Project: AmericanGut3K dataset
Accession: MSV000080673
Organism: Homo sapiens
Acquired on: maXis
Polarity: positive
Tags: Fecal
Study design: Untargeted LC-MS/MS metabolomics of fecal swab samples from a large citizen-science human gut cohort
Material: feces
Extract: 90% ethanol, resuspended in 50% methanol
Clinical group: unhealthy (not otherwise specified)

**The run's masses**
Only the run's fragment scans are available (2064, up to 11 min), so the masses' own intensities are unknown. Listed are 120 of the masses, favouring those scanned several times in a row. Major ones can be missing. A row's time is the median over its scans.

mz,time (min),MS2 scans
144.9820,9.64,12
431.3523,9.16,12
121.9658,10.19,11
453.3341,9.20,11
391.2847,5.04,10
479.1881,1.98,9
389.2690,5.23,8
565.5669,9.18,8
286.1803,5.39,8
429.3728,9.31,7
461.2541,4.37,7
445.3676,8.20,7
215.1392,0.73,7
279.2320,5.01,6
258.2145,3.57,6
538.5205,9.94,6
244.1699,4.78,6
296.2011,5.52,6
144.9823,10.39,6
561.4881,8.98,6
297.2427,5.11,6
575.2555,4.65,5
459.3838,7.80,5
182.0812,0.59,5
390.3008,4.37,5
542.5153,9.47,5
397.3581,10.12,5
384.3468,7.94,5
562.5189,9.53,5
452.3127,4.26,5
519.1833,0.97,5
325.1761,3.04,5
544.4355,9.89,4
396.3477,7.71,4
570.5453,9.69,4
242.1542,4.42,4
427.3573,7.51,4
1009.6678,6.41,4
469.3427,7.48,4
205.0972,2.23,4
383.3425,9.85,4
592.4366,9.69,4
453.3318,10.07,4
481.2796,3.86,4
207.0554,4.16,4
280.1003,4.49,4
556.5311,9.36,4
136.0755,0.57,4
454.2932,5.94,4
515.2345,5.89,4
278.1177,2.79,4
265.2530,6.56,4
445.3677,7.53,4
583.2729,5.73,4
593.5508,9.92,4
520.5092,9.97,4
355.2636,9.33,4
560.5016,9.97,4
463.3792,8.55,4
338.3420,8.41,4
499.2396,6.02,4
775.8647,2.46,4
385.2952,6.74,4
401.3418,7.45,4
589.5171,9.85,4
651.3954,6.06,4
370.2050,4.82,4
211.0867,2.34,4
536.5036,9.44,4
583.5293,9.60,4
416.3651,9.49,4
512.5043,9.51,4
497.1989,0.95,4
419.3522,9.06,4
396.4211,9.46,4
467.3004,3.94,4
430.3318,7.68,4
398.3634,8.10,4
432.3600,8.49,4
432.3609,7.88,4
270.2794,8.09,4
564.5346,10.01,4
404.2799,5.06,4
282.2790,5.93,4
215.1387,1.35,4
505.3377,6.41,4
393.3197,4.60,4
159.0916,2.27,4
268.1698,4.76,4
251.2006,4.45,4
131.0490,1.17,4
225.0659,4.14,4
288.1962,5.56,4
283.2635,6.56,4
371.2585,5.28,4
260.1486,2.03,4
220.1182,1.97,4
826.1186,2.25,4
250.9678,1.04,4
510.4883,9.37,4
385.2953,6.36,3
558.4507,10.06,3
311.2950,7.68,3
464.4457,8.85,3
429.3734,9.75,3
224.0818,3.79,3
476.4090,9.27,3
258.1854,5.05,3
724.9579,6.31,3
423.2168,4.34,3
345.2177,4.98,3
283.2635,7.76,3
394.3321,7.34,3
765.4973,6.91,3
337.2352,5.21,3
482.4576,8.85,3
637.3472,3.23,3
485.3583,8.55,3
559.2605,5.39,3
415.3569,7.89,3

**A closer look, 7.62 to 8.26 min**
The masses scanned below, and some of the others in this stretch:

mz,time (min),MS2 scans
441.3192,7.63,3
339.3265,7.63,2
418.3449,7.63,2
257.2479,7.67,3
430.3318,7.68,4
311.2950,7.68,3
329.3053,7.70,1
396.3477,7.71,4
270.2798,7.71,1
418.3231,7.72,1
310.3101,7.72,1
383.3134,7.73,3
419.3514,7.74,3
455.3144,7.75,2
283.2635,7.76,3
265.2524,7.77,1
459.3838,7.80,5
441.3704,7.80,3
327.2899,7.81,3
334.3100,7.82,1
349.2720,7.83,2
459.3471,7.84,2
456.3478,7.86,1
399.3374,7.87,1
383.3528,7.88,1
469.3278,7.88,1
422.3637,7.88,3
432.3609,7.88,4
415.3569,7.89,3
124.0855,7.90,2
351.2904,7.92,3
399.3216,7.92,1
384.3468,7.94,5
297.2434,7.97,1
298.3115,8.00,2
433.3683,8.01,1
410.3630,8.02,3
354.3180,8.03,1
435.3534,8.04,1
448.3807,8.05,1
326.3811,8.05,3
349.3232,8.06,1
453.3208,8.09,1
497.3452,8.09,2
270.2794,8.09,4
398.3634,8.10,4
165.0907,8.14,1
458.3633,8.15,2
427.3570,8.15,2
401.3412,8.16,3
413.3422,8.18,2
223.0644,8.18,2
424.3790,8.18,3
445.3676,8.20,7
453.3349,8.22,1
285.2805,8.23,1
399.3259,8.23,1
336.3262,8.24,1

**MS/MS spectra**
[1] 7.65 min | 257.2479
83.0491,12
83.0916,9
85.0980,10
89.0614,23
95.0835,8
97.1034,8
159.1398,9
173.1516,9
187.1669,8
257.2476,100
Ion formula probably C16H33O2+.

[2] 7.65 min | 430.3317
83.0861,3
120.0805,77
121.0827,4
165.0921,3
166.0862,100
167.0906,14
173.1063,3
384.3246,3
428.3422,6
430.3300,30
A weak lead: FA 18:1 amide of phenylalanine, C27H43NO3, [M+H]+. Estimated probability 0.58.
Assigned peaks:
m/z 120.0805 C8H10N+
m/z 166.0862 C9H12NO2+
m/z 430.3300 C27H44NO3+ precursor

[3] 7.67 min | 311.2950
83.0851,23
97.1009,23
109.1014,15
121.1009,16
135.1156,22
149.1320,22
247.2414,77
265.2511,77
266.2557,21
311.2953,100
Ion formula C20H39O2+; adduct and structure open. Estimated probability 1.00. Likely class: Fatty Acyls.
Assigned peaks:
m/z 83.0851 C6H11+
m/z 97.1009 C7H13+
m/z 109.1014 C8H13+
m/z 121.1009 C9H13+
m/z 149.1320 C11H17+
m/z 247.2414 C18H31+
m/z 311.2953 C20H39O2+ precursor

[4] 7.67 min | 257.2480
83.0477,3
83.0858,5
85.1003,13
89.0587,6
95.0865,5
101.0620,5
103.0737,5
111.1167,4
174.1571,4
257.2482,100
Ion formula C16H33O2+; adduct and structure open.

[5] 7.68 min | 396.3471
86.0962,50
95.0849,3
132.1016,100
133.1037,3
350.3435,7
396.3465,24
Ion C24H46NO3+, likely [M+H]+ of C24H45NO3; structure open. Estimated probability 0.99.
Assigned peaks:
m/z 86.0962 C5H12N+
m/z 132.1016 C6H14NO2+
m/z 396.3465 C24H46NO3+ precursor

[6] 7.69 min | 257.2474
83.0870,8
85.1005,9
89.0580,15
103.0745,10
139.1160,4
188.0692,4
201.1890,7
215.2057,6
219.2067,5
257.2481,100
Ion formula C16H33O2+; adduct and structure open.

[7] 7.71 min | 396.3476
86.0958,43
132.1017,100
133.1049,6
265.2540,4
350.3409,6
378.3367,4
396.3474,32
Ion C24H46NO3+, likely [M+H]+ of C24H45NO3; structure open. Estimated probability 0.99. Likely class: Carboxylic acids and derivatives.
Assigned peaks:
m/z 86.0958 C5H12N+
m/z 132.1017 C6H14NO2+
m/z 350.3409 C23H44NO+ loss of CH2O2
m/z 396.3474 C24H46NO3+ precursor

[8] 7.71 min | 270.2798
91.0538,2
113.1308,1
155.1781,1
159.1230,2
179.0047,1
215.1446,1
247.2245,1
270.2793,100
Ion formula C17H36NO+; adduct and structure open. A better scan would help confirm this.

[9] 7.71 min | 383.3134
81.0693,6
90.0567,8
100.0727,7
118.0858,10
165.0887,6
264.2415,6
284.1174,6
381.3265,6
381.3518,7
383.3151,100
Ion formula C21H44NaO4+; adduct and structure open. Another ion of the same compound would help confirm this.

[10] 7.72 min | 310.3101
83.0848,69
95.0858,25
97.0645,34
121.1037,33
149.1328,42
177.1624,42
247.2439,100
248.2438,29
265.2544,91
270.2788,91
Fragments with one fitting formula: 97.0645 C6H9O+, 95.0858 C7H11+.

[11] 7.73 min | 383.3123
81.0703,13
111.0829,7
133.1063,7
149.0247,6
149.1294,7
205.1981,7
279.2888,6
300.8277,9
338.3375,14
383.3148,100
Ion formula probably C21H44NaO4+. Another ion of the same compound would help confirm this.

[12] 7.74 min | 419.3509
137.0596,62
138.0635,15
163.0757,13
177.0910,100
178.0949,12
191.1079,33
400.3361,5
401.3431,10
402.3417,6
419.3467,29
Ion C27H47O3+, likely [M+H]+ of C27H46O3; structure open. A better scan would help confirm this. Estimated probability 0.73.
Assigned peaks:
m/z 137.0596 C8H9O2+
m/z 163.0757 C10H11O2+
m/z 177.0910 C11H13O2+
m/z 419.3467 C27H47O3+ precursor
Chance of each structure for C27H46O3 [M+H]+:
0.14 Cc1cc(O)cc2c1OC(C)(CCCC(C)CCCC(C)CCCC(C)CO)CC2
0.86 other

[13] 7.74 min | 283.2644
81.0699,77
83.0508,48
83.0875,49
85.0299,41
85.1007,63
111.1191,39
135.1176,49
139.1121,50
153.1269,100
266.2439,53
Ion formula C18H35O2+; adduct and structure open. A better scan would help confirm this.

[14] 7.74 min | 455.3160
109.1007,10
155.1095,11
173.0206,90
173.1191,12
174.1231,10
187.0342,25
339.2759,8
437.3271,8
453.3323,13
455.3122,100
Fragments with one fitting formula: 174.1231 C7H16N3O2+, 109.1007 C8H13+.

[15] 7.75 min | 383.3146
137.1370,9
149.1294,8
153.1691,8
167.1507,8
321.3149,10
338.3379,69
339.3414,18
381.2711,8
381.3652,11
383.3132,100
Ion formula probably C21H44NaO4+. Another ion of the same compound would help confirm this.

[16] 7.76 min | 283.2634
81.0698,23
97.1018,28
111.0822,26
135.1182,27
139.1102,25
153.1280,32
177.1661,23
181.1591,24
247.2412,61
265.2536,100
Ion formula C18H35O2+; adduct and structure open.

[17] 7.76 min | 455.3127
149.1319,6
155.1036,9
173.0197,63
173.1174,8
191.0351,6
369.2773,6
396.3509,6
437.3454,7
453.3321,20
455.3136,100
Fragments with one fitting formula: 173.1174 C9H17O3+, 149.1319 C11H17+.

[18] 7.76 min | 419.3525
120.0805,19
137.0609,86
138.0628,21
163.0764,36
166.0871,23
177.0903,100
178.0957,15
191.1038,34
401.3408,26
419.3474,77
Mass differences fit H2O to 401.3408. Fragments with one fitting formula: 120.0805 C8H10N+. Possible markers: 120.0805 (phenylalanine immonium).

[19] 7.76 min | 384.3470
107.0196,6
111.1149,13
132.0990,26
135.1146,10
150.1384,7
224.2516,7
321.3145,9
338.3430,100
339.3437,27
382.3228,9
Ion formula C23H46NO3+; adduct and structure open.

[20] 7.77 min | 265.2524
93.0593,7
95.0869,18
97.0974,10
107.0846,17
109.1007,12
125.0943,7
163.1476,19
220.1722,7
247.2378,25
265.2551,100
Fragments with one fitting formula: 163.1476 C12H19+, 109.1007 C8H13+.

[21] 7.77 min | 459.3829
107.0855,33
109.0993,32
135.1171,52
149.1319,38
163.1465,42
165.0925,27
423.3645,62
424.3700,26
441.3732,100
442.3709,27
Fragments with one fitting formula: 149.1319 C11H17+, 135.1171 C10H15+, 107.0855 C8H11+.

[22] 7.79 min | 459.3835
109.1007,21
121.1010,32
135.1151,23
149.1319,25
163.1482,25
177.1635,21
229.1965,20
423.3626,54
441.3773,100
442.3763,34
Ion formula C30H51O3+; adduct and structure open. A better scan would help confirm this.

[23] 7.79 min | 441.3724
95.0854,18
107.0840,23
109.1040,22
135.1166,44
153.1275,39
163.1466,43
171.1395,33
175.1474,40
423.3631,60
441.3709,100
Ion formula C30H49O2+; adduct and structure open.

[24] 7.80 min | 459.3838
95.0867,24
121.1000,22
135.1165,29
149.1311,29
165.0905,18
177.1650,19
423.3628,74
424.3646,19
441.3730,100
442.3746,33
Mass differences fit H2O to 441.3730, 2 H2O to 423.3628. Fragments with one fitting formula: 135.1165 C10H15+.

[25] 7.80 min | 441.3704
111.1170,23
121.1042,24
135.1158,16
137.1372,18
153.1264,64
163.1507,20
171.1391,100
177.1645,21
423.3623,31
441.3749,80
Fragments with one fitting formula: 111.1170 C8H15+.

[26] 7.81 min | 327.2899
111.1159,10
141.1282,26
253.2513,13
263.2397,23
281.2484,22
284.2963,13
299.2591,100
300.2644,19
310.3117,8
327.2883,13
Ion C20H39O3+, likely [M+H]+ of C20H38O3; structure open.

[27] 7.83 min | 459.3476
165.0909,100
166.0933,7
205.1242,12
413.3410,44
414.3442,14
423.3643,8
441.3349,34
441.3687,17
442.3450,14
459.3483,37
Ion C29H47O4+, likely [M+H]+ of C29H46O4; structure open. Estimated probability 0.85. Likely class: Prenol lipids.
Assigned peaks:
m/z 165.0909 C10H13O2+
m/z 413.3410 C28H45O2+ loss of CH2O2
m/z 441.3349 C29H45O3+ loss of H2O
m/z 442.3450 C29H46O3+•
m/z 459.3483 C29H47O4+ precursor

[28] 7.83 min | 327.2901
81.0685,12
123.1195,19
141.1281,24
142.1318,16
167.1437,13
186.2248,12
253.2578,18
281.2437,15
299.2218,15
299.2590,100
Ion formula probably C20H39O3+.

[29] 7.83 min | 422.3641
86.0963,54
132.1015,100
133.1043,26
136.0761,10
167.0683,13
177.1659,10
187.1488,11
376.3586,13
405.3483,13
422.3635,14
Ion formula probably C26H48NO3+. Estimated probability 0.85. Likely class: Carboxylic acids and derivatives.
Assigned peaks:
m/z 86.0963 C5H12N+
m/z 132.1015 C6H14NO2+
m/z 136.0761 C8H10NO+
m/z 187.1488 C14H19+
m/z 422.3635 C26H48NO3+ precursor

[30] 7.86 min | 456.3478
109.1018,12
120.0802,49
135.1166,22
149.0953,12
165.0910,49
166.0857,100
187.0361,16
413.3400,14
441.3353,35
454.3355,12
Ion C29H46NO3+, likely [M+H]+ of C29H45NO3; structure open. Estimated probability 0.81.
Assigned peaks:
m/z 109.1018 C8H13+
m/z 120.0802 C8H10N+
m/z 135.1166 C10H15+
m/z 149.0953 C10H13O+
m/z 165.0910 C10H13O2+
m/z 166.0857 C9H12NO2+
m/z 413.3400 C28H45O2+ loss of HNCO

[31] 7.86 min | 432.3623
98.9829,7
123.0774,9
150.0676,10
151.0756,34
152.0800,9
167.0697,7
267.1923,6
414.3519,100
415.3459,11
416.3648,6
Mass differences fit H2O to 414.3519. Fragments with one fitting formula: 151.0756 C9H11O2+.

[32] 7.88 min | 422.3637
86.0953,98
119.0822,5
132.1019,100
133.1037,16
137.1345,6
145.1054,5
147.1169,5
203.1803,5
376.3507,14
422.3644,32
Ion C26H48NO3+, likely [M+H]+ of C26H47NO3; structure open.

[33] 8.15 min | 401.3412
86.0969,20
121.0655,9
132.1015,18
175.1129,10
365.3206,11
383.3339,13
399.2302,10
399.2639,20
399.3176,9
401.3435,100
Mass differences fit 2 H2O to 365.3206. Fragments with one fitting formula: 132.1015 C6H14NO2+, 86.0969 C5H12N+. Possible markers: 86.0969 (leucine or isoleucine immonium).

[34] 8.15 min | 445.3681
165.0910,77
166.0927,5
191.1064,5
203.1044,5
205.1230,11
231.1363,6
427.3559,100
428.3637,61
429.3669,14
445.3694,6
Ion C29H49O3+, likely [M+H]+ of C29H48O3; structure open. Estimated probability 0.85. Likely class: Prenol lipids.
Assigned peaks:
m/z 165.0910 C10H13O2+
m/z 191.1064 C12H15O2+
m/z 205.1230 C13H17O2+
m/z 427.3559 C29H47O2+ loss of H2O
m/z 428.3637 C29H48O2+•
m/z 445.3694 C29H49O3+ precursor
Chance of each structure for C29H48O3 [M+H]+:
0.04 Cc1c(C)c2c(c(C)c1O)CC(=O)C(C)(CCCC(C)CCCC(C)CCCC(C)C)O2
0.03 Cc1c(C)c2c(c(C)c1O)CCC(C)(CCCC(C)CCCC(C)CCCC(C)C=O)O2 (in silico)
0.03 Cc1c(C)c2c(c(C)c1O)CCC(C)(CCCC(C)CCCC(C)CCCC1(C)CO1)O2 (in silico)
0.90 other

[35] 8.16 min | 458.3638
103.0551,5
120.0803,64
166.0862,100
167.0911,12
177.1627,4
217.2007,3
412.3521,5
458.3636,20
A weak lead: FA 20:1 amide of phenylalanine, C29H47NO3, [M+H]+. A better scan would help confirm this. Estimated probability 0.54.
Assigned peaks:
m/z 103.0551 C8H7+
m/z 120.0803 C8H10N+
m/z 166.0862 C9H12NO2+
m/z 177.1627 C13H21+
m/z 458.3636 C29H48NO3+ precursor

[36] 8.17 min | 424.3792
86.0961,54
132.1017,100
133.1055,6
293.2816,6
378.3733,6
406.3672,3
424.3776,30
A weak lead: FA 20:1 amide of leucine, C26H49NO3, [M+H]+. Estimated probability 0.68.
Assigned peaks:
m/z 86.0961 C5H12N+
m/z 132.1017 C6H14NO2+
m/z 378.3733 C25H48NO+ loss of CH2O2
m/z 424.3776 C26H50NO3+ precursor

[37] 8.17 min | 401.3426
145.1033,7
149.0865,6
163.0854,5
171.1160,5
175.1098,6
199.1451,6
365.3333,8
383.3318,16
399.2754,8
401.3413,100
Ion formula probably C27H45O2+. A better scan would help confirm this.

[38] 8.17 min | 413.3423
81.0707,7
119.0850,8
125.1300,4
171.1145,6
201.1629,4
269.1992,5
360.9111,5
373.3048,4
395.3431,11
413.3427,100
Ion C28H45O2+, likely [M+H]+ of C28H44O2; structure open.

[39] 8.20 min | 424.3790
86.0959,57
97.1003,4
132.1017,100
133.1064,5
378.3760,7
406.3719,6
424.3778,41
A weak lead: FA 20:1 amide of leucine, C26H49NO3, [M+H]+. Estimated probability 0.68.
Assigned peaks:
m/z 86.0959 C5H12N+
m/z 97.1003 C7H13+
m/z 132.1017 C6H14NO2+
m/z 424.3778 C26H50NO3+ precursor

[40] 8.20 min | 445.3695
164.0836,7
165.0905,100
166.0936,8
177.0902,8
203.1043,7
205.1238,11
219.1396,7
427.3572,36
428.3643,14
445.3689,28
Ion C29H49O3+, likely [M+H]+ of C29H48O3; structure open. Estimated probability 0.82. Likely class: Prenol lipids.
Assigned peaks:
m/z 165.0905 C10H13O2+
m/z 177.0902 C11H13O2+
m/z 427.3572 C29H47O2+ loss of H2O
m/z 428.3643 C29H48O2+•
m/z 445.3689 C29H49O3+ precursor
Chance of each structure for C29H48O3 [M+H]+:
0.04 Cc1c(C)c2c(c(C)c1O)CC(=O)C(C)(CCCC(C)CCCC(C)CCCC(C)C)O2
0.03 Cc1c(C)c2c(c(C)c1O)CCC(C)(CCCC(C)CCCC(C)CCCC(C)C=O)O2 (in silico)
0.03 Cc1c(C)c2c(c(C)c1O)CCC(C)(CCCC(C)CCCC(C)CCCC1(C)CO1)O2 (in silico)
0.90 other

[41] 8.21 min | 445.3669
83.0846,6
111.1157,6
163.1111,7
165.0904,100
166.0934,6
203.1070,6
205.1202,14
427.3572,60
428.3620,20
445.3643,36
Ion C29H49O3+, likely [M+H]+ of C29H48O3; structure open. Estimated probability 0.84. Likely class: Prenol lipids.
Assigned peaks:
m/z 83.0846 C6H11+
m/z 111.1157 C8H15+
m/z 163.1111 C11H15O+
m/z 165.0904 C10H13O2+
m/z 203.1070 C13H15O2+
m/z 427.3572 C29H47O2+ loss of H2O
m/z 445.3643 C29H49O3+ precursor
Chance of each structure for C29H48O3 [M+H]+:
0.04 Cc1c(C)c2c(c(C)c1O)CC(=O)C(C)(CCCC(C)CCCC(C)CCCC(C)C)O2
0.03 Cc1c(C)c2c(c(C)c1O)CCC(C)(CCCC(C)CCCC(C)CCCC(C)C=O)O2 (in silico)
0.03 Cc1c(C)c2c(c(C)c1O)CCC(C)(CCCC(C)CCCC(C)CCCC1(C)CO1)O2 (in silico)
0.90 other

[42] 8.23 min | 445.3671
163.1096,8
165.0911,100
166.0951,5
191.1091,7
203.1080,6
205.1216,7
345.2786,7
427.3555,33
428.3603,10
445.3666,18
Ion C29H49O3+, likely [M+H]+ of C29H48O3; structure open. Estimated probability 0.70.
Assigned peaks:
m/z 165.0911 C10H13O2+
m/z 205.1216 C13H17O2+
m/z 345.2786 C23H37O2+
m/z 427.3555 C29H47O2+ loss of H2O
m/z 445.3666 C29H49O3+ precursor
Chance of each structure for C29H48O3 [M+H]+:
0.09 Cc1c(C)c2c(c(C)c1O)CC(=O)C(C)(CCCC(C)CCCC(C)CCCC(C)C)O2
0.07 Cc1c(C)c2c(c(C)c1O)CCC(C)(CCCC(C)CCCC(C)CCCC1(C)CO1)O2 (in silico)
0.03 Cc1c(C)c2c(c(C)c1O)CCC(C)(CCCC(C)CCCC(C)CCC1OC1(C)C)O2 (in silico)
0.81 other

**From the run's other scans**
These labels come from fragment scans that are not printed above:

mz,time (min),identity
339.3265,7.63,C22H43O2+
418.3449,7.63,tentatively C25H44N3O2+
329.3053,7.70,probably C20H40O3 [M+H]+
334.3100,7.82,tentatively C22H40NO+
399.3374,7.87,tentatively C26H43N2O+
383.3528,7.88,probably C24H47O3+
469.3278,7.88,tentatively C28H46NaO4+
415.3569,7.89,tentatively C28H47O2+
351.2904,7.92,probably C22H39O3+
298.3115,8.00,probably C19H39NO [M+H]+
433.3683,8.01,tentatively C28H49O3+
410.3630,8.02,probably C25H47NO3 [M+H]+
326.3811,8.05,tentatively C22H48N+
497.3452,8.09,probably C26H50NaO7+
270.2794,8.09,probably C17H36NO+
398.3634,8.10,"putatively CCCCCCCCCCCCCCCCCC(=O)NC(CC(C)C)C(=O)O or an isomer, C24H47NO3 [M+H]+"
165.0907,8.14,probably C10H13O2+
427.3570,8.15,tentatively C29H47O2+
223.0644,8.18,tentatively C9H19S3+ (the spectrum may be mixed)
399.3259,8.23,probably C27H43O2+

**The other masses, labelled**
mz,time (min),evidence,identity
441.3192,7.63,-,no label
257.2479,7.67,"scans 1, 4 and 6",tentatively C16H33O2+
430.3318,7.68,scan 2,"tentatively FA 18:1 amide of phenylalanine, C27H43NO3 [M+H]+"
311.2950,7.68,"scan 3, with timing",probably [M+H-H2O]+ of the molecule that gives 329.3053 (C20H40O3)
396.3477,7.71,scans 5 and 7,probably C24H45NO3 [M+H]+
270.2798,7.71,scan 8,probably C17H36NO+
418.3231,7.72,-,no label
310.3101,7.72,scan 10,no label
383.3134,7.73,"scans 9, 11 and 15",probably C21H44NaO4+
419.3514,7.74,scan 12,probably C27H46O3 [M+H]+
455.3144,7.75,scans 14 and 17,no label
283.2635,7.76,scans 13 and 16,probably C18H35O2+
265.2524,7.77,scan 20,no label
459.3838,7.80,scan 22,probably C30H51O3+
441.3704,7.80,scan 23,probably C30H49O2+
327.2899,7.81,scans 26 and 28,probably C20H38O3 [M+H]+
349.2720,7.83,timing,probably [M+Na]+ of the molecule that gives 327.2899 (C20H38O3)
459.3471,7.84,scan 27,probably C29H46O4 [M+H]+
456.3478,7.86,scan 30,probably C29H45NO3 [M+H]+
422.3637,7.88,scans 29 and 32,probably C26H47NO3 [M+H]+
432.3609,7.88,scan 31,no label
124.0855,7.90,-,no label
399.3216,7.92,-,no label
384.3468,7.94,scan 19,probably C23H46NO3+
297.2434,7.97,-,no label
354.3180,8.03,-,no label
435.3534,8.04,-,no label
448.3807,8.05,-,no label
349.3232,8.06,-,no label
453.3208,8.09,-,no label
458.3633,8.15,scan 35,"tentatively FA 20:1 amide of phenylalanine, C29H47NO3 [M+H]+"
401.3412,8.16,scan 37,tentatively C27H45O2+
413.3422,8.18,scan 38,probably C28H44O2 [M+H]+
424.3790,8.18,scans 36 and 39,"tentatively FA 20:1 amide of leucine, C26H49NO3 [M+H]+"
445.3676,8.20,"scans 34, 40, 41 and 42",probably C29H48O3 [M+H]+
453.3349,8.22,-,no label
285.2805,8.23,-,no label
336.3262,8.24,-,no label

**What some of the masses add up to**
- At 7.70 min, 2 masses probably come from one molecule, C20H40O3: 329.3053 [M+H]+ and 311.2950 [M+H-H2O]+.
- At 7.81 min, 2 masses probably come from one molecule, C20H38O3: 327.2899 [M+H]+ and 349.2720 [M+Na]+.